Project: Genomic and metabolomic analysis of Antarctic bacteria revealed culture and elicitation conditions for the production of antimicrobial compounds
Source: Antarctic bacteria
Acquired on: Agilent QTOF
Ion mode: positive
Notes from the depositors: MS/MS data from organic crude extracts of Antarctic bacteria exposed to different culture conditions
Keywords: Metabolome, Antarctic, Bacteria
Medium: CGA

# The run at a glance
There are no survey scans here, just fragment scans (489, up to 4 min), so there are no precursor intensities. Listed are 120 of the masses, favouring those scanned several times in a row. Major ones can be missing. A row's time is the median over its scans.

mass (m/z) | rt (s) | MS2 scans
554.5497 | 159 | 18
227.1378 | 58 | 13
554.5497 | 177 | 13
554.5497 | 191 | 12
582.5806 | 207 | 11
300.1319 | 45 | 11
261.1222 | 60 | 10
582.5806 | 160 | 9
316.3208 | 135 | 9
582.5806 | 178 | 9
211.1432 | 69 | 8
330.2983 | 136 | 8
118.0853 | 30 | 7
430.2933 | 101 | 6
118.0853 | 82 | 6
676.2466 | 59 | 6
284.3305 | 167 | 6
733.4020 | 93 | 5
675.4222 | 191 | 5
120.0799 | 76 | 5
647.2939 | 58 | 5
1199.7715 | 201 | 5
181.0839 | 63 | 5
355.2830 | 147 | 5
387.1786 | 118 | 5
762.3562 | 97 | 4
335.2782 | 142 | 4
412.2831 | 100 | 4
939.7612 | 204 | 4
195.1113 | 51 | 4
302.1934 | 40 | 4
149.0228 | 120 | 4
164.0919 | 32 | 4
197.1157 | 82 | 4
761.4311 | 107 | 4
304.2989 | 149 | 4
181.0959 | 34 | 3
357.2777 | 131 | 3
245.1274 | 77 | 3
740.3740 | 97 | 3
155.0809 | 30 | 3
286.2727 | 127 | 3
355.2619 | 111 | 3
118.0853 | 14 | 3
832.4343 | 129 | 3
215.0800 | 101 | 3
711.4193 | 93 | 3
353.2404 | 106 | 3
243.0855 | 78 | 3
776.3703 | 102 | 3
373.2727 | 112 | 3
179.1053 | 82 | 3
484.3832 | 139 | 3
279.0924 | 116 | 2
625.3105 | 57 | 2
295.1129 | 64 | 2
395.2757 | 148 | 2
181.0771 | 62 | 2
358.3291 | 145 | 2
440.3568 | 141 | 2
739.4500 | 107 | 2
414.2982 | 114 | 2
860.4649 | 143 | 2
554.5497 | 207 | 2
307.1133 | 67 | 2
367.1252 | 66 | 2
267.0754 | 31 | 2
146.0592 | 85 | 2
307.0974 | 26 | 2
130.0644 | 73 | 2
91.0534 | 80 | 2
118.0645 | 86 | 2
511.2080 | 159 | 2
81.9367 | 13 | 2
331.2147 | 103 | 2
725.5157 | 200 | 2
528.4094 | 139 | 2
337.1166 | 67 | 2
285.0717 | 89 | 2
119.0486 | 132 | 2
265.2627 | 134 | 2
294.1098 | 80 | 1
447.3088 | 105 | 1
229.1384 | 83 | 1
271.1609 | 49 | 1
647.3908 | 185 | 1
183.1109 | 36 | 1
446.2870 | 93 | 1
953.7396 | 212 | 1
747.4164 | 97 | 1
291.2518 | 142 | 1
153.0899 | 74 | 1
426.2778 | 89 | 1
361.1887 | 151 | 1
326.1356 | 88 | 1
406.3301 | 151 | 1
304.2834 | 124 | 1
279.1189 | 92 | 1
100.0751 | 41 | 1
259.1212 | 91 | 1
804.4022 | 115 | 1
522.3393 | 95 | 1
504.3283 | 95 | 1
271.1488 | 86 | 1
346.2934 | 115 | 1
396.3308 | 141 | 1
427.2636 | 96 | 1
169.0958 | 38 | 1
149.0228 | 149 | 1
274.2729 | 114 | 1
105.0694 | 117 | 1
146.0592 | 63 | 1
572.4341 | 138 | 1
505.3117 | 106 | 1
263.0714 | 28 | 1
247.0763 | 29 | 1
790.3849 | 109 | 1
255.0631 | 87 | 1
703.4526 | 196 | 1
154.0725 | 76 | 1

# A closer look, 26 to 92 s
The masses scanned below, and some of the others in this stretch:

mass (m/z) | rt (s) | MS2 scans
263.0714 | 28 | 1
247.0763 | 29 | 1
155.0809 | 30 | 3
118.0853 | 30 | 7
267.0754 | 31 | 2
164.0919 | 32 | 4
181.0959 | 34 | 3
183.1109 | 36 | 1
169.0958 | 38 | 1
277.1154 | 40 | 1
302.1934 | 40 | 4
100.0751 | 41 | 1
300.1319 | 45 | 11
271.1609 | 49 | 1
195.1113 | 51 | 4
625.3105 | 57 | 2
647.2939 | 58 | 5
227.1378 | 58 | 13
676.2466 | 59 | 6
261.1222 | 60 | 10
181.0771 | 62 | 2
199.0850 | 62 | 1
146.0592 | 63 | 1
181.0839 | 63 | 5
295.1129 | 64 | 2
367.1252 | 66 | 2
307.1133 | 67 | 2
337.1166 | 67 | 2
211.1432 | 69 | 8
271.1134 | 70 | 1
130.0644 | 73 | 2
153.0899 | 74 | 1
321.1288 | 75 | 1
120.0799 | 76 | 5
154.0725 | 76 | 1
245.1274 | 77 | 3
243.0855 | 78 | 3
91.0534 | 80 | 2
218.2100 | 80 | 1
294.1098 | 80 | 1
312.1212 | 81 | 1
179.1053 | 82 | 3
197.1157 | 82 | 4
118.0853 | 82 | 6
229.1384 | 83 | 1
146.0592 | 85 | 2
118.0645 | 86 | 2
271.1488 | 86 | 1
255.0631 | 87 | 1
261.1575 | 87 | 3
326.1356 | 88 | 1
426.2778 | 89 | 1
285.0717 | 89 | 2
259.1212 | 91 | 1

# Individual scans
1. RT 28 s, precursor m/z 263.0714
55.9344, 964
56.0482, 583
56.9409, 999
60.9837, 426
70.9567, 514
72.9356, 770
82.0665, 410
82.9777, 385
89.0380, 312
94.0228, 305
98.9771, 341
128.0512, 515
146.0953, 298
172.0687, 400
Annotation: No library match. No formula scored well. Low-mass fragments fit 82.0665 C5H8N+, 56.0482 C3H6N+.

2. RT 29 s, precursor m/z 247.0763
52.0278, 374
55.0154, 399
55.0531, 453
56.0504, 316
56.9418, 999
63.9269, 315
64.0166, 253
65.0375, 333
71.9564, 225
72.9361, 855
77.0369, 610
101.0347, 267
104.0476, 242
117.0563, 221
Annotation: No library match. No formula scored well. Low-mass fragments fit 56.0504 C3H6N+, 55.0531 C4H7+.

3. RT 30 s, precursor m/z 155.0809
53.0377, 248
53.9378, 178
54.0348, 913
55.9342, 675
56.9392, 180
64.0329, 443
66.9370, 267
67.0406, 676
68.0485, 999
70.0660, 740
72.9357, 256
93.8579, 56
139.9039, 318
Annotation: C7H11N2O2+; most likely C7H10N2O2 as [M+H]+. No structure assigned. Estimated probability 0.93.
Assigned peaks: 53.0377 C4H5+ | 54.0348 C3H4N+ | 68.0485 C4H6N+ (C3H5NO2 lost) | 70.0660 C4H8N+ (C3H3NO2 lost)
Ranked candidates for C7H10N2O2 [M+H]+: Cyclo-prolylglycine, O=C1NCC(=O)N2CCCC12 (16%) | 3-propan-2-ylidenepiperazine-2,5-dione, CC(C)=C1NC(=O)CNC1=O (4%) | not listed (80%)

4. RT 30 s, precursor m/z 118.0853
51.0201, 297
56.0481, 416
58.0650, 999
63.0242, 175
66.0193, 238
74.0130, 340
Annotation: Composition C5H12NO2+; not identified further. Estimated probability 0.98.
Assigned peaks: 56.0481 C3H6N+ (C2H6O2 lost) | 58.0650 C3H8N+ (C2H4O2 lost)

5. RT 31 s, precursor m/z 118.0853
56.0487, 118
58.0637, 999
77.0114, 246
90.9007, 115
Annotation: Composition C5H12NO2+; not identified further. Estimated probability 0.99.
Assigned peaks: 56.0487 C3H6N+ (C2H6O2 lost) | 58.0637 C3H8N+ (C2H4O2 lost)

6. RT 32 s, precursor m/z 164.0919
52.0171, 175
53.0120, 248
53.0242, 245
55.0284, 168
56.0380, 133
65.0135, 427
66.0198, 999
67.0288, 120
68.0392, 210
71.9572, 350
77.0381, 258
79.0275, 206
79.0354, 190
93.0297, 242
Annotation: C7H10N5+; most likely C7H9N5 as [M+H]+. No structure assigned. Estimated probability 0.92.
Assigned peaks: 52.0171 C3H2N+ | 53.0120 C2HN2+ | 55.0284 C2H3N2+ | 65.0135 C3HN2+ (C4H9N3 lost) | 67.0288 C3H3N2+ (C4H7N3 lost) | 79.0275 C4H3N2+ (C3H7N3 lost)
Ranked candidates for C7H9N5 [M+H]+: 6-dimethylaminopurine, CN(C)c1ncnc2nc[nH]c12 (39%) | 1-cyclobutyl-1,2-diisocyanoguanidine, [C-]#[N+]N=C(N)N([N+]#[C-])C1CCC1 (4%) | 3-ethyl-[1,2,4]triazolo[4,3-b]pyridazin-8-amine, CCc1nnc2c(N)ccnn12 (4%) | not listed (53%)

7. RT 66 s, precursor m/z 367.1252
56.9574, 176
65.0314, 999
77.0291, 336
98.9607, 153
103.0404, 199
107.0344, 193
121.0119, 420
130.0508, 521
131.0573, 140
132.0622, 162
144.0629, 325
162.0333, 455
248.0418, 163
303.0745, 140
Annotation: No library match. No formula scored well.

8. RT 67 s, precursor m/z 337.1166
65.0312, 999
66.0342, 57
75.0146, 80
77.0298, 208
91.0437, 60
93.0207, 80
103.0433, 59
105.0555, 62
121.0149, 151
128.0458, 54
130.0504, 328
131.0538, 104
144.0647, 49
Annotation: Ion formula probably C17H18N2NaO4+. This ion alone may not settle the call. Some main peaks are unassigned, so the spectrum may be mixed.

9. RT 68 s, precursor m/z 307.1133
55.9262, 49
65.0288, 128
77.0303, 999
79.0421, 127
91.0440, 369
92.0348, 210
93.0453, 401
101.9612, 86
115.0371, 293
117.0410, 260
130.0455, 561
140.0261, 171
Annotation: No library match. Formula candidates: C12H23N2O3S2+, score 0.18.

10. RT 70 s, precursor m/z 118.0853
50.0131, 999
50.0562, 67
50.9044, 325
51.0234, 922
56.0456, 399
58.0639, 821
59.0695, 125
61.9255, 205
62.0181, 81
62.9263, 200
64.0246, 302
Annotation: Composition C5H12NO2+; not identified further. A better scan would help confirm this. Some main peaks are unassigned, so the spectrum may be mixed.

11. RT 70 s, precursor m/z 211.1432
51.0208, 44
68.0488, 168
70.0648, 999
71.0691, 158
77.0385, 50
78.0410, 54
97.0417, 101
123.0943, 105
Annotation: Tentatively Cyclo(proline-leucine), CC(C)CC1NC(=O)C2CCCN2C1=O or a related isomer (C11H18N2O2, [M+H]+). Estimated probability 0.50. Class: Carboxylic acids and derivatives.
Assigned peaks: 68.0488 C4H6N+ | 70.0648 C4H8N+ | 77.0385 C6H5+

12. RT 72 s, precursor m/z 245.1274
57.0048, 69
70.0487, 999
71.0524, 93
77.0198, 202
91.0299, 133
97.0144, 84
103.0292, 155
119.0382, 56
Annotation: Ion formula probably C14H17N2O2+. A better scan would help confirm this. Some main peaks are unassigned, so the spectrum may be mixed.

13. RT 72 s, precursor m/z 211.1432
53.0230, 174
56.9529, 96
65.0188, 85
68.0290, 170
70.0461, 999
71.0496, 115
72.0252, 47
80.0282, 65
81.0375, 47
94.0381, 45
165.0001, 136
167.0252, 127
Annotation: Ion formula probably C11H19N2O2+. Some main peaks are unassigned, so the spectrum may be mixed.

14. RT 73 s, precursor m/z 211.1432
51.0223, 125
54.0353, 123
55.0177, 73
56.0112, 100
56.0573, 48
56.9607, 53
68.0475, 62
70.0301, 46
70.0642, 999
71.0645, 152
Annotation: Tentatively Cyclo(proline-leucine), CC(C)CC1NC(=O)C2CCCN2C1=O or a related isomer (C11H18N2O2, [M+H]+). Estimated probability 0.50.
Assigned peaks: 51.0223 C4H3+ | 54.0353 C3H4N+ | 55.0177 C3H3O+ | 70.0301 C3H4NO+ | 70.0642 C4H8N+

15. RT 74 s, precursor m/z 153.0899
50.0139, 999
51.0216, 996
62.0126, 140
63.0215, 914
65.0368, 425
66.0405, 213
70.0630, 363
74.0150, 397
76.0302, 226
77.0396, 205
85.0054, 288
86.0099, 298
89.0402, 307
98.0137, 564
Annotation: C9H13O2+; most likely C9H12O2 as [M+H]+. No structure assigned. Estimated probability 0.87.
Assigned peaks: 51.0216 C4H3+ | 63.0215 C5H3+ (C4H10O2 lost) | 65.0368 C5H5+ (C4H8O2 lost) | 77.0396 C6H5+ (C3H8O2 lost)
Ranked candidates for C9H12O2 [M+H]+: Cumene hydroperoxide, CC(C)(OO)c1ccccc1 (20%) | ethylperoxymethylbenzene, CCOOCc1ccccc1 (7%) | ethyl (E)-hept-4-en-6-ynoate, C#CC=CCCC(=O)OCC (4%) | not listed (69%)

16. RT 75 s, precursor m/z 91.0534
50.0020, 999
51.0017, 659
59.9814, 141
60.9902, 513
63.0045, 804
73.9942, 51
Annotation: Ion formula probably C7H7+. A better scan would help confirm this. Some main peaks are unassigned, so the spectrum may be mixed.

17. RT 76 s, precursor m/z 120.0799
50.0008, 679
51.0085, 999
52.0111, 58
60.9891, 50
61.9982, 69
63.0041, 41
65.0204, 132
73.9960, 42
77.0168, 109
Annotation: Composition C8H10N+; not identified further. A better scan would help confirm this. Some main peaks are unassigned, so the spectrum may be mixed.

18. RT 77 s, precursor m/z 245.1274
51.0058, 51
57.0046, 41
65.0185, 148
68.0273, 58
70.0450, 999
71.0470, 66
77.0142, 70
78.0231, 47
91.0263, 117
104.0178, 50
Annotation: Ion formula probably C14H17N2O2+. A better scan would help confirm this. Some main peaks are unassigned, so the spectrum may be mixed.

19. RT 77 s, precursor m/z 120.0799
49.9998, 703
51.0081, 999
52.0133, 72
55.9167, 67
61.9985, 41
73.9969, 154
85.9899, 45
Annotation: Composition C8H10N+; not identified further. A better scan would help confirm this. Some main peaks are unassigned, so the spectrum may be mixed.

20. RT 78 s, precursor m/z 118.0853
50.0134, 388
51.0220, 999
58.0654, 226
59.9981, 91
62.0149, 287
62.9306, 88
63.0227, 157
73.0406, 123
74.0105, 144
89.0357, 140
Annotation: Ion formula probably C5H12NO2+. Estimated probability 0.67. Class: Carboxylic acids and derivatives.
Assigned peaks: 51.0220 C4H3+ | 58.0654 C3H8N+ (C2H4O2 lost)

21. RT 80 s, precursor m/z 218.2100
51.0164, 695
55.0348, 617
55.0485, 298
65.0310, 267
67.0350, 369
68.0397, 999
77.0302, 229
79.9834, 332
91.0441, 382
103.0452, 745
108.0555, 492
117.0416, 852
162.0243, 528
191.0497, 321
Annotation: Ion formula probably C12H28NO2+. A better scan would help confirm this. Some main peaks are unassigned, so the spectrum may be mixed.

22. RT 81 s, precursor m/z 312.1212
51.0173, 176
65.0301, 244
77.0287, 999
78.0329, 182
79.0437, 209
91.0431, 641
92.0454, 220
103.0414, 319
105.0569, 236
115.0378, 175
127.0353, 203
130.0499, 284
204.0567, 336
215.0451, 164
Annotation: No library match. No formula scored well.

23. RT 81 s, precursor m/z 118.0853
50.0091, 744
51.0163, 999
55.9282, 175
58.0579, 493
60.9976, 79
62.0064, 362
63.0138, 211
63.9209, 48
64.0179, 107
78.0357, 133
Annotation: Composition C5H12NO2+; not identified further. A better scan would help confirm this. Some main peaks are unassigned, so the spectrum may be mixed.

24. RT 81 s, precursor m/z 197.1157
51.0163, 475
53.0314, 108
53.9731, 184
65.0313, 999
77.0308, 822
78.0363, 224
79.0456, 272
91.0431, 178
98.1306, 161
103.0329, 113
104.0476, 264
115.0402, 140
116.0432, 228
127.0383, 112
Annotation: Composition C11H17O3+; not identified further. A better scan would help confirm this. Some main peaks are unassigned, so the spectrum may be mixed.

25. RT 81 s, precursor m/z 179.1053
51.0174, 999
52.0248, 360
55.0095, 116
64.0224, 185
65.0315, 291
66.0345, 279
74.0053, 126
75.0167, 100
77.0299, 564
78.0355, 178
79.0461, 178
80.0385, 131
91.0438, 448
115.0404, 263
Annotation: Composition C11H15O2+; not identified further. A better scan would help confirm this. Some main peaks are unassigned, so the spectrum may be mixed.

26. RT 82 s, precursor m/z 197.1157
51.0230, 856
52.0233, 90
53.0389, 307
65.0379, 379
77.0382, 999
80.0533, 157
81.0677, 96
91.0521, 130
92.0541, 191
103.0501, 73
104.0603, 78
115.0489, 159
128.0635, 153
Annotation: C11H17O3+; most likely C11H16O3 as [M+H]+. No structure assigned. Estimated probability 0.82.
Assigned peaks: 51.0230 C4H3+ | 53.0389 C4H5+ | 65.0379 C5H5+ | 77.0382 C6H5+

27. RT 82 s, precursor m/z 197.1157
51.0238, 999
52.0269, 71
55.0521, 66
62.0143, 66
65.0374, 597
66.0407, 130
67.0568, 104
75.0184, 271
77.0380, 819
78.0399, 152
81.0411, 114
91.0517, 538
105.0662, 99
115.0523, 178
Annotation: Ion formula probably C11H17O3+. This ion alone may not settle the call. Estimated probability 0.90.
Assigned peaks: 51.0238 C4H3+ | 65.0374 C5H5+ | 77.0380 C6H5+ | 115.0523 C9H7+

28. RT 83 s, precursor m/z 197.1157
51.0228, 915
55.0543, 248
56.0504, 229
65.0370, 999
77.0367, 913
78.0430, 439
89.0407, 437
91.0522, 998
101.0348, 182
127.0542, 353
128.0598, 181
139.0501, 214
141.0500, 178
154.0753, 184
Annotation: C11H17O3+; most likely C11H16O3 as [M+H]+. No structure assigned. A better scan would help confirm this. Estimated probability 0.74.
Assigned peaks: 51.0228 C4H3+ | 55.0543 C4H7+ | 65.0370 C5H5+ | 77.0367 C6H5+ | 127.0542 C10H7+

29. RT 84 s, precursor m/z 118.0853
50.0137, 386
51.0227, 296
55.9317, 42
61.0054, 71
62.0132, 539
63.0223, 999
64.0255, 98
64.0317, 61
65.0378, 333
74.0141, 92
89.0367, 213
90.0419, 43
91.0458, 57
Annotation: Composition C5H12NO2+; not identified further. A better scan would help confirm this.

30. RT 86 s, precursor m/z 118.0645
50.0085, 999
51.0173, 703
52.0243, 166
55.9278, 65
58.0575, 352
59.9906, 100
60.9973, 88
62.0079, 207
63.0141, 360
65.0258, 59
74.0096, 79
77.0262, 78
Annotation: Ion formula probably C8H8N+. Some main peaks are unassigned, so the spectrum may be mixed.

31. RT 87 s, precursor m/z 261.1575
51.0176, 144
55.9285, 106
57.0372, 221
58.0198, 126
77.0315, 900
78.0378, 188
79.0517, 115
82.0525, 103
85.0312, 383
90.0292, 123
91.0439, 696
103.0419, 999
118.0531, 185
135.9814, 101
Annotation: Ion formula probably C15H21N2O2+. A better scan would help confirm this. Some main peaks are unassigned, so the spectrum may be mixed.

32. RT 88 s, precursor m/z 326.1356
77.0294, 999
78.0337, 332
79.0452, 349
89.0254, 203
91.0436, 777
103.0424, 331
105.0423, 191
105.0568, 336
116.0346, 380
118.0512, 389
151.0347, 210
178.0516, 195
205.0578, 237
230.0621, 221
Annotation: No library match. No formula scored well.

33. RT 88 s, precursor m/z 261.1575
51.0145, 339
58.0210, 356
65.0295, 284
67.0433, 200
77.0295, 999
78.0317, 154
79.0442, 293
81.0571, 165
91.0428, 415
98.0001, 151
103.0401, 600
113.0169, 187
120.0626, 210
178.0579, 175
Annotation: Ion formula probably C15H21N2O2+. A better scan would help confirm this. Some main peaks are unassigned, so the spectrum may be mixed.

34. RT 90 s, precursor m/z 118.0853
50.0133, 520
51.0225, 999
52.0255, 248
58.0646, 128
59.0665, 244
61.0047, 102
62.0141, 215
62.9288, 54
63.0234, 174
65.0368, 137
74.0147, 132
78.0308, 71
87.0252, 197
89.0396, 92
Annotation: Ion formula probably C5H12NO2+. Estimated probability 0.67.
Assigned peaks: 51.0225 C4H3+ | 58.0646 C3H8N+ (C2H4O2 lost) | 65.0368 C5H5+ (2 H2O + NH3 lost)

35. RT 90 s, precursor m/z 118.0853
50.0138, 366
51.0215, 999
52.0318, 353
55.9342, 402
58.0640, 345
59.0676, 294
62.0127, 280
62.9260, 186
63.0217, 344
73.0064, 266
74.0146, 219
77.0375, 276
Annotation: Composition C5H12NO2+; not identified further. A better scan would help confirm this.

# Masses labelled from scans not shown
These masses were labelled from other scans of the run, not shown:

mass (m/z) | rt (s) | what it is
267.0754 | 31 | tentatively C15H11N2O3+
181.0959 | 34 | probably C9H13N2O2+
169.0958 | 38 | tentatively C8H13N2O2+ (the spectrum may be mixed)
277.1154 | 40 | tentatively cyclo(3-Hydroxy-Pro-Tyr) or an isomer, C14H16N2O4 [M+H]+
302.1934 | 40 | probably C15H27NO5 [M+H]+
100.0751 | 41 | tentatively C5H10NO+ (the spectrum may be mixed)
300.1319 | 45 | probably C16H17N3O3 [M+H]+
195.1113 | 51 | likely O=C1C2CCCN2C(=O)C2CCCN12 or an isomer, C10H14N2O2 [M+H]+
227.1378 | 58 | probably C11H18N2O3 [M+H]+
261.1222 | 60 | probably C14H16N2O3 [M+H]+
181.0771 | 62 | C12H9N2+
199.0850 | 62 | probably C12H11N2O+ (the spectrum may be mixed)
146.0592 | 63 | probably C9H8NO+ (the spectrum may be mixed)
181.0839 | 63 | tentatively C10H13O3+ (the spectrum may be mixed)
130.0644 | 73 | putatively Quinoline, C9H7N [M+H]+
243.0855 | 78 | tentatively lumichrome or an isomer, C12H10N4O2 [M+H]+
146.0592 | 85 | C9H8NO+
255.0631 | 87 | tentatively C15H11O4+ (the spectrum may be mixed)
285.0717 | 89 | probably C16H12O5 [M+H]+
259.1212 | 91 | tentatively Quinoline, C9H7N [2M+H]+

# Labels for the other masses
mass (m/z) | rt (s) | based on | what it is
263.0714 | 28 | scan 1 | unlabelled
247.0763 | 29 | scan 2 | unlabelled
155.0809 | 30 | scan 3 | probably C7H10N2O2 [M+H]+
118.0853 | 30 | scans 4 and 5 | C5H12NO2+
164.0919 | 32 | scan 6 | probably C7H9N5 [M+H]+
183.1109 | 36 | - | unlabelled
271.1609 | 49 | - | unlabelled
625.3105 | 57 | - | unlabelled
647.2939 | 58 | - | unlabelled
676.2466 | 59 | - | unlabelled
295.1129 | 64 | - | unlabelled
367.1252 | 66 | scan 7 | unlabelled
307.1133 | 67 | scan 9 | unlabelled
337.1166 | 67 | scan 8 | tentatively C17H18N2NaO4+ (the spectrum may be mixed)
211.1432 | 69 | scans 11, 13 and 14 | tentatively Cyclo(proline-leucine) or an isomer, C11H18N2O2 [M+H]+
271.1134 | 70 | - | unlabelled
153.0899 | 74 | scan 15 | probably C9H12O2 [M+H]+
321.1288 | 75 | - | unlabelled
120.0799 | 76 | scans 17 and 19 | probably C8H10N+ (the spectrum may be mixed)
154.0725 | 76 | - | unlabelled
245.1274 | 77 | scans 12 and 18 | tentatively C14H17N2O2+ (the spectrum may be mixed)
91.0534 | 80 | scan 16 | tentatively C7H7+ (the spectrum may be mixed)
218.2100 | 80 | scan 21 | tentatively C12H28NO2+ (the spectrum may be mixed)
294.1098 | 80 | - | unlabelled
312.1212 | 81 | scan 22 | unlabelled
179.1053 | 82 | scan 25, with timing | probably [M+H-H2O]+ of the molecule that gives 197.1157 (C11H16O3)
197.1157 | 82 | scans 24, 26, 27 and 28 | probably C11H16O3 [M+H]+
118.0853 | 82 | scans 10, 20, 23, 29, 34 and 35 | probably C5H12NO2+ (the spectrum may be mixed)
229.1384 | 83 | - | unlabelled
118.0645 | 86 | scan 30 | tentatively C8H8N+ (the spectrum may be mixed)
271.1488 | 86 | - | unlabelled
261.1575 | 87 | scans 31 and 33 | tentatively C15H21N2O2+ (the spectrum may be mixed)
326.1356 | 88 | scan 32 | unlabelled
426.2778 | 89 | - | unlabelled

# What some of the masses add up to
- At 82 s, 2 masses probably come from one molecule, C11H16O3: 197.1157 [M+H]+ and 179.1053 [M+H-H2O]+.